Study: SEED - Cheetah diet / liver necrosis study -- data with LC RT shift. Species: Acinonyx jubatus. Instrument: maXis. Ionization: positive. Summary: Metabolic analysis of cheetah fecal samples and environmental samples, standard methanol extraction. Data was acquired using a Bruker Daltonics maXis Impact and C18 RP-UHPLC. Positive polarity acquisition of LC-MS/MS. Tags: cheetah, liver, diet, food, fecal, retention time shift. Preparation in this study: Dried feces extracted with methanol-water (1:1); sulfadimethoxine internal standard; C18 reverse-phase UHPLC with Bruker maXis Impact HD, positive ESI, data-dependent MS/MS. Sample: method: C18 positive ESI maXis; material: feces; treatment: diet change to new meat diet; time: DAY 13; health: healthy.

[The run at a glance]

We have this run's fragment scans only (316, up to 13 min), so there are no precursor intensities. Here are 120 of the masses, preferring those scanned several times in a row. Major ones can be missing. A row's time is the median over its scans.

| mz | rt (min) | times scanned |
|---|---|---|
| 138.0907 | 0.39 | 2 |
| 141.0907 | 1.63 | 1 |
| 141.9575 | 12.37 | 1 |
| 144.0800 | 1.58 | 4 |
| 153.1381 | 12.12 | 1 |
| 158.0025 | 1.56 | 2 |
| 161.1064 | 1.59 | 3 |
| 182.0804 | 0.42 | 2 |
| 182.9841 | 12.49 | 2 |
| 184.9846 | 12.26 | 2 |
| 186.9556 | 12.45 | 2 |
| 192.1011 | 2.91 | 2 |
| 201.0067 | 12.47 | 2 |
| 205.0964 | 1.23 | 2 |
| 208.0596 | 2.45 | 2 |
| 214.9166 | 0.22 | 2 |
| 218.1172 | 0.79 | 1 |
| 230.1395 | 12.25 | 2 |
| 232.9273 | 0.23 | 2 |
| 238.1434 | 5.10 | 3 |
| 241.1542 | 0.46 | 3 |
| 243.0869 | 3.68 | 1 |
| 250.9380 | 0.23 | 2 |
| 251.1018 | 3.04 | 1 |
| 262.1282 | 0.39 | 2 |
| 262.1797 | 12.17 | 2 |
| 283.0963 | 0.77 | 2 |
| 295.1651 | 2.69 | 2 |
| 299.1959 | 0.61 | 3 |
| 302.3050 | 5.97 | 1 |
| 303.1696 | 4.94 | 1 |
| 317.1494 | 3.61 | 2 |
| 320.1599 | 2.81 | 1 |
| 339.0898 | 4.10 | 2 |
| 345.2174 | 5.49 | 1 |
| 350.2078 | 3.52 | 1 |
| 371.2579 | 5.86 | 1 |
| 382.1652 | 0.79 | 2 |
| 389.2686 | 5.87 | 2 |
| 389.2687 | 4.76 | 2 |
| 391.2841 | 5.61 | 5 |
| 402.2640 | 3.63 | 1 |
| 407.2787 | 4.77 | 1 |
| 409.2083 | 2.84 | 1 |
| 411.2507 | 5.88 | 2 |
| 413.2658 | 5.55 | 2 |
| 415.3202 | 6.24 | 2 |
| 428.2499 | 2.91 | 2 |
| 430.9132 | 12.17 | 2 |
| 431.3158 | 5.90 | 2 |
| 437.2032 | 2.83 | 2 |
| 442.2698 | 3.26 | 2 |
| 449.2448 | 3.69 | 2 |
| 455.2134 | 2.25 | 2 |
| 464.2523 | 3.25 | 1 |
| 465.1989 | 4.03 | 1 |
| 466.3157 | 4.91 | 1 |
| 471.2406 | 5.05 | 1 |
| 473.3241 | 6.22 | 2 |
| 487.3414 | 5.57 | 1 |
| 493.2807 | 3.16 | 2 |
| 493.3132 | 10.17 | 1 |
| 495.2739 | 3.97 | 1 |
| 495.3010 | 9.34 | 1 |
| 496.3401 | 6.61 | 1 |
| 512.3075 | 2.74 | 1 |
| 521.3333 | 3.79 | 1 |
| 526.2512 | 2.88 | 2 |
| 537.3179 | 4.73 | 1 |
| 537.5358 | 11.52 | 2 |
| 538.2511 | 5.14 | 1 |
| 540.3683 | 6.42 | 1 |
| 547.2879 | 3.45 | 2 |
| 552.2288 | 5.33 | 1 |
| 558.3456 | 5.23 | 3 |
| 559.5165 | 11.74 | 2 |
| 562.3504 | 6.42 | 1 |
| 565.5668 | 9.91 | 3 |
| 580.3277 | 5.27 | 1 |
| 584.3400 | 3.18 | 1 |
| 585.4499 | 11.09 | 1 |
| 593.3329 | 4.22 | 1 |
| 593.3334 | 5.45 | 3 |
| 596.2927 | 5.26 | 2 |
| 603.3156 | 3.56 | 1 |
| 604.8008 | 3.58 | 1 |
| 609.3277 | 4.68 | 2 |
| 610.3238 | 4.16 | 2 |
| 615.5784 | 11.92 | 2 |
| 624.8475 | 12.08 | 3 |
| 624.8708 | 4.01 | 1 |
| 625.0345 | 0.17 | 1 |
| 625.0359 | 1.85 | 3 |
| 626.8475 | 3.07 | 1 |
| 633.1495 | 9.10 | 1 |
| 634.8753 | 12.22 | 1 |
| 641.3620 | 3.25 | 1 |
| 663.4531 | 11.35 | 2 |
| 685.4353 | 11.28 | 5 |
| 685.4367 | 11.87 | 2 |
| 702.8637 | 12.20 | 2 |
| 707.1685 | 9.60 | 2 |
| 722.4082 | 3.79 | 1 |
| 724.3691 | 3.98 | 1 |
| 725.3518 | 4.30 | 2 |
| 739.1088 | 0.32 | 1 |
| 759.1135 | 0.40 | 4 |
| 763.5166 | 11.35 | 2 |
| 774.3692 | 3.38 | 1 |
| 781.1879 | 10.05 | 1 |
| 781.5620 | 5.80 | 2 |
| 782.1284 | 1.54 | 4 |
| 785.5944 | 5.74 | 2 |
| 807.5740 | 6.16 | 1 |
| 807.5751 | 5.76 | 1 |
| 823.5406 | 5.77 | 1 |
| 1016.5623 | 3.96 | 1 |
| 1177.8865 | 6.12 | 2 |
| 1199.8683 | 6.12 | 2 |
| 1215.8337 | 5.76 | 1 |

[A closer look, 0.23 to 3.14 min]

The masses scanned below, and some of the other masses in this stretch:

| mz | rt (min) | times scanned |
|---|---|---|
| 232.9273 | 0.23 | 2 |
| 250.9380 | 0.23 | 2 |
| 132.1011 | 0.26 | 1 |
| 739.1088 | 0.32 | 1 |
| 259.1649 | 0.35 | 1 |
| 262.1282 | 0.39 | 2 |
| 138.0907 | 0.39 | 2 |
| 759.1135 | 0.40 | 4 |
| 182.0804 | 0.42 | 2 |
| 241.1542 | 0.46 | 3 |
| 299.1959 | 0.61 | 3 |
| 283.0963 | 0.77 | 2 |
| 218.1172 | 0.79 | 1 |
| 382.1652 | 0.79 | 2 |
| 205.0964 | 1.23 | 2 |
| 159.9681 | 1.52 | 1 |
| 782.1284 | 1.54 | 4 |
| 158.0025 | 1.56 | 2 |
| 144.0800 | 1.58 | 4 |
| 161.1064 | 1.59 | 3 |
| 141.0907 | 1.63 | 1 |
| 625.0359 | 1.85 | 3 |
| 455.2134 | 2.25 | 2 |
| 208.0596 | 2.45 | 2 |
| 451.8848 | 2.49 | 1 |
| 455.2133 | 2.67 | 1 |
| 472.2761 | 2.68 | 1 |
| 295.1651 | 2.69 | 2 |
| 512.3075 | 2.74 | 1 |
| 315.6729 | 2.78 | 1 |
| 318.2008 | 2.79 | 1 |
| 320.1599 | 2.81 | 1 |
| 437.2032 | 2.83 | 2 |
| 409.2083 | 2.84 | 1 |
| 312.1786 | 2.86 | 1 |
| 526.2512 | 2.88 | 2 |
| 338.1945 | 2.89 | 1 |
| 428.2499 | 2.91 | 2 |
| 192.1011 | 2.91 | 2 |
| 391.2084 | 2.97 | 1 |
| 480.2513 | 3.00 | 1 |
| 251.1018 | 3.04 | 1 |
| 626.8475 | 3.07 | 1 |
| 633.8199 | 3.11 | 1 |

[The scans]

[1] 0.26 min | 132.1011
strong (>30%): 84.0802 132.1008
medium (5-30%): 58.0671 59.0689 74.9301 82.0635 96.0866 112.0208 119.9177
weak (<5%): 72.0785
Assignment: Likely formula C6H13NO2 ([M+H]+, ion C6H14NO2+).

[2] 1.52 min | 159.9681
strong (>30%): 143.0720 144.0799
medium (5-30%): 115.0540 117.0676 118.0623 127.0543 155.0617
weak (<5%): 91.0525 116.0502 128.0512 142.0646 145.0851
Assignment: Formula: undetermined. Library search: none.

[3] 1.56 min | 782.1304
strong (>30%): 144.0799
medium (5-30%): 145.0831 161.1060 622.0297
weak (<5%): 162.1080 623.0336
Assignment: By mass alone: 161.1060 C10H13N2+, 144.0799 C10H10N+. Formula: undetermined. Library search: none.

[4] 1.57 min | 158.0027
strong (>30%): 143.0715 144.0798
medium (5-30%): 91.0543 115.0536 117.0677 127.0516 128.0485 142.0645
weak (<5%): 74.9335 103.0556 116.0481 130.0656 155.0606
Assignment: Formula: undetermined. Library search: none.

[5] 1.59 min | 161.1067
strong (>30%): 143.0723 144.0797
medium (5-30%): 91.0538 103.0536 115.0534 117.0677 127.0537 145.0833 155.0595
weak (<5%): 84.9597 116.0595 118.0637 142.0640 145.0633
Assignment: Likely Tryptamine, NCCc1c[nH]c2ccccc12 (C10H12N2, [M+H]+). (p = 0.83). Likely class: Indoles and derivatives.
Ranked candidates for C10H12N2 [M+H]+:
- 0.83 Tryptamine, NCCc1c[nH]c2ccccc12
- 0.17 other
Assigned peaks:
- 91.0538 C7H7+ loss of C3H6N2
- 103.0536 C8H7+ loss of C2H6N2
- 115.0534 C9H7+ loss of CH6N2
- 143.0723 C10H9N+•
- 144.0797 C10H10N+ loss of NH3

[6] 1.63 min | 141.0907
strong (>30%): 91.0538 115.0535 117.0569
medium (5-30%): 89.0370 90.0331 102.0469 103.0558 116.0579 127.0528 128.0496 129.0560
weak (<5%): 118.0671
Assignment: Formula: undetermined. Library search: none.

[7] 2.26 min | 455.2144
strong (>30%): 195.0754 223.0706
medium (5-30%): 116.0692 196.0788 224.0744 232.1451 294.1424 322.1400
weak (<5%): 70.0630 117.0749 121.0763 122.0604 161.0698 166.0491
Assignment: Formula: undetermined. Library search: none.

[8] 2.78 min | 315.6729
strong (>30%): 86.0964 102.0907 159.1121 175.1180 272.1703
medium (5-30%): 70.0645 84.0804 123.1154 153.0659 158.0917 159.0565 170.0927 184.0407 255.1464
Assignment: By mass alone: 86.0964 C5H12N+, 84.0804 C5H10N+, 70.0645 C4H8N+. Formula: undetermined. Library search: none.

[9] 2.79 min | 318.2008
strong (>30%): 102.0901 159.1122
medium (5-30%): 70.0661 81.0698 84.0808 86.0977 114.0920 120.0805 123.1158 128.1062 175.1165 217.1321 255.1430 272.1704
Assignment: Likely formula C14H27N3O5 ([M+H]+, ion C14H28N3O5+). (p = 0.76).
Assigned peaks:
- 81.0698 C6H9+
- 84.0808 C5H10N+
- 102.0901 C5H12NO+
- 120.0805 C8H10N+
- 123.1158 C9H15+
- 128.1062 C7H14NO+
- 159.1122 C7H15N2O2+
- 217.1321 C13H17N2O+

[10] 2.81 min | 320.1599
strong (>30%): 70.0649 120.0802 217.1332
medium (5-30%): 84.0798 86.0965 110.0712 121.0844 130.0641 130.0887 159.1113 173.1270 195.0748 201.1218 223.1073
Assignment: [M+H]+ of C16H21N3O4; probably Pro-Phe-Gly, O=C(O)CNC(=O)C(Cc1ccccc1)NC(=O)C1CCCN1 or a near isomer. (p = 0.73). Likely class: Polypeptides.
Assigned peaks:
- 70.0649 C4H8N+
- 84.0798 C5H10N+
- 86.0965 C5H12N+
- 110.0712 C5H8N3+
- 120.0802 C8H10N+
- 130.0641 C9H8N+
- 159.1113 C7H15N2O2+
- 173.1270 C8H17N2O2+
- 195.0748 C9H11N2O3+
- 201.1218 C9H17N2O3+
- 217.1332 C13H17N2O+
- 223.1073 C11H15N2O3+ loss of C5H7NO

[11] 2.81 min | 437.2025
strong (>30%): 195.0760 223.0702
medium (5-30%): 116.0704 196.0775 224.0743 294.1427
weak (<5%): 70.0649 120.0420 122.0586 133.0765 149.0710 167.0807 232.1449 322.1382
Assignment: Ion formula probably C20H29N4O7+. (p = 0.58).
Assigned peaks:
- 116.0704 C5H10NO2+
- 195.0760 C9H11N2O3+
- 223.0702 C10H11N2O4+
- 294.1427 C14H20N3O4+

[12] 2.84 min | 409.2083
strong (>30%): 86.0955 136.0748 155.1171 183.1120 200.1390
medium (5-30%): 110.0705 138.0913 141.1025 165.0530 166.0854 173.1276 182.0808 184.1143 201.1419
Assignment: Tentatively Asn-Leu-Tyr, CC(C)CC(NC(=O)C(N)CC(N)=O)C(=O)NC(Cc1ccc(O)cc1)C(=O)O or a related isomer (C19H28N4O6, [M+H]+). (p = 0.52). Likely class: Polypeptides.
Ranked candidates for C19H28N4O6 [M+H]+:
- 0.42 Asn-Leu-Tyr, CC(C)CC(NC(=O)C(N)CC(N)=O)C(=O)NC(Cc1ccc(O)cc1)C(=O)O
- 0.10 Asn-Ile-Tyr, CCC(C)C(NC(=O)C(N)CC(N)=O)C(=O)NC(Cc1ccc(O)cc1)C(=O)O
- 0.48 other
Assigned peaks:
- 86.0955 C5H12N+
- 110.0705 C5H8N3+
- 136.0748 C8H10NO+
- 138.0913 C8H12NO+
- 141.1025 C7H13N2O+
- 155.1171 C8H15N2O+
- 166.0854 C9H12NO2+
- 173.1276 C8H17N2O2+
- 182.0808 C9H12NO3+
- 183.1120 C9H15N2O2+
- 200.1390 C9H18N3O2+

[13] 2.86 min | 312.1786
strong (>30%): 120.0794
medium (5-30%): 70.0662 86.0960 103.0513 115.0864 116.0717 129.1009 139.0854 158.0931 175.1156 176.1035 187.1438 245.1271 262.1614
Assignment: By mass alone: 115.0864 C5H11N2O+, 86.0960 C5H12N+. Formula: undetermined. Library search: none.

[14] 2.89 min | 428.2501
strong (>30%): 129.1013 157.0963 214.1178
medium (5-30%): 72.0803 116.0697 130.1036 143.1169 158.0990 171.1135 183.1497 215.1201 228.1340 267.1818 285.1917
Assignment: Tentatively CC(C)C(NC(=O)CN)C(=O)NCC(=O)NC(C(=O)N1CCCC1C(=O)O)C(C)C or a related isomer (C19H33N5O6, [M+H]+). (p = 0.61). Likely class: Polypeptides.
Assigned peaks:
- 72.0803 C4H10N+
- 116.0697 C5H10NO2+
- 129.1013 C6H13N2O+
- 143.1169 C7H15N2O+
- 157.0963 C7H13N2O2+
- 214.1178 C9H16N3O3+
- 228.1340 C10H18N3O3+
- 285.1917 C13H25N4O3+

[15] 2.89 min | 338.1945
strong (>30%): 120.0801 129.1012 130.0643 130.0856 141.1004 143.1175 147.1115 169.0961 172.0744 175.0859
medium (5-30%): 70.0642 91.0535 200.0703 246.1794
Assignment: Ion formula probably C16H29NNaO5+. This ion alone may not settle the call.

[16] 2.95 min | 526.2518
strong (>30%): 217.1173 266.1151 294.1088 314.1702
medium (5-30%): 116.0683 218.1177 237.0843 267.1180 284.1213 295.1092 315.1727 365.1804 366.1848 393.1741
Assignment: Formula: undetermined. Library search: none.

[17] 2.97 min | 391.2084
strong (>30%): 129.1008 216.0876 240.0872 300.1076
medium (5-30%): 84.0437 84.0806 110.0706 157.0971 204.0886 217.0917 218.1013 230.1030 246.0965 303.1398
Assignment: By mass alone: 110.0706 C5H8N3+, 84.0806 C5H10N+, 84.0437 C4H6NO+. Formula: undetermined. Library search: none.

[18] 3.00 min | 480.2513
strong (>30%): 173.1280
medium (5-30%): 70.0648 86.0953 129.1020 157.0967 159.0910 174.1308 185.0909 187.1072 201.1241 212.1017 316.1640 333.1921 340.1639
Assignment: By mass alone: 159.0910 C10H11N2+, 157.0967 C7H13N2O2+, 129.1020 C6H13N2O+, 86.0953 C5H12N+, 70.0648 C4H8N+. Formula: undetermined. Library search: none.

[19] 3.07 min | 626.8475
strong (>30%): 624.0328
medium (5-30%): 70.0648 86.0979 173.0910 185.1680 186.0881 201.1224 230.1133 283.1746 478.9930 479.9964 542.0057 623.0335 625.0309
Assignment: By mass alone: 173.0910 C7H13N2O3+, 70.0648 C4H8N+. Formula: undetermined. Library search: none.

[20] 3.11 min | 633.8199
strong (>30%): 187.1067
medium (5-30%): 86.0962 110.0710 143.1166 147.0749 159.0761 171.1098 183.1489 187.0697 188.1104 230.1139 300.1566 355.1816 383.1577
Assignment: By mass alone: 147.0749 C5H11N2O3+, 86.0962 C5H12N+. Formula: undetermined. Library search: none.

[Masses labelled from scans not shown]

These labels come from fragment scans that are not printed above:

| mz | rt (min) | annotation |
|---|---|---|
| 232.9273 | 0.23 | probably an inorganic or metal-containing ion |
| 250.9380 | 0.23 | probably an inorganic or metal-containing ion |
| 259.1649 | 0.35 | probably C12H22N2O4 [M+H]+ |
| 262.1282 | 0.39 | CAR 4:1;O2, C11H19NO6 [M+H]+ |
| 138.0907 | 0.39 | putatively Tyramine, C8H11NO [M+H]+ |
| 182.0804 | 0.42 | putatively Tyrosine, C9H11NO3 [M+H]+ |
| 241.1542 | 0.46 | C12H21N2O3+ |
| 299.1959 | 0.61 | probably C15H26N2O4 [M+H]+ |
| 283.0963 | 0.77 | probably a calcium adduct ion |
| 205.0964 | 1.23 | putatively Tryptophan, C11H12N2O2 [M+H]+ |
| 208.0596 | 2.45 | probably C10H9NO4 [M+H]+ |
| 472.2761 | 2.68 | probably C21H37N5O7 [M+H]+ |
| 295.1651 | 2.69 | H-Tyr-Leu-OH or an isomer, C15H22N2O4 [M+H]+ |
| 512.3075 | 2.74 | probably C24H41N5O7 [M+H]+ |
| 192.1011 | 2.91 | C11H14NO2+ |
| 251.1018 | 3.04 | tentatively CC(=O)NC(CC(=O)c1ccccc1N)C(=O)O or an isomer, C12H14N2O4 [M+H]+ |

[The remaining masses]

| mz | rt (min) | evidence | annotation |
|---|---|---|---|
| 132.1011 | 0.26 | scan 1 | probably C6H13NO2 [M+H]+ |
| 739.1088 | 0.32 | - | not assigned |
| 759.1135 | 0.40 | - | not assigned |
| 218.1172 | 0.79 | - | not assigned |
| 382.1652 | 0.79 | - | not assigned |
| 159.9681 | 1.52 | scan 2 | not assigned |
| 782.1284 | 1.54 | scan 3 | not assigned |
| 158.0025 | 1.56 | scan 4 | not assigned |
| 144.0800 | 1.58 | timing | probably [M+H-NH3]+ of the molecule that gives 161.1064 (likely Tryptamine) |
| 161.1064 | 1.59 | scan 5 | likely Tryptamine, C10H12N2 [M+H]+ |
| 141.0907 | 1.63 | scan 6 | not assigned |
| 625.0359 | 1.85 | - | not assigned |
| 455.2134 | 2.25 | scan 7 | not assigned |
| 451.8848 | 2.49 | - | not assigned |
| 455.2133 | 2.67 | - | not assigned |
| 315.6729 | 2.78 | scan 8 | not assigned |
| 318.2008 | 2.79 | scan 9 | probably C14H27N3O5 [M+H]+ |
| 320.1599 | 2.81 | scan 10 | likely Pro-Phe-Gly or an isomer, C16H21N3O4 [M+H]+ |
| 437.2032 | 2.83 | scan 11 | tentatively C20H29N4O7+ |
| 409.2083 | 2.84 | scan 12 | tentatively Asn-Leu-Tyr or an isomer, C19H28N4O6 [M+H]+ |
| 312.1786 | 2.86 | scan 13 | not assigned |
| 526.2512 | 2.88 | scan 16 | not assigned |
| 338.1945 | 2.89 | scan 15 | tentatively C16H29NNaO5+ |
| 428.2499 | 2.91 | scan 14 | tentatively CC(C)C(NC(=O)CN)C(=O)NCC(=O)NC(C(=O)N1CCCC1C(=O)O)C(C)C or an isomer, C19H33N5O6 [M+H]+ |
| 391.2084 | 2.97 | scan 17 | not assigned |
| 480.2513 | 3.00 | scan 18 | not assigned |
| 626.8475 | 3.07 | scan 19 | not assigned |
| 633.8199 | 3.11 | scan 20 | not assigned |

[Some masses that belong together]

- At 1.59 min, 2 masses probably come from one molecule, likely Tryptamine (C10H12N2): 161.1064 [M+H]+ and 144.0800 [M+H-NH3]+.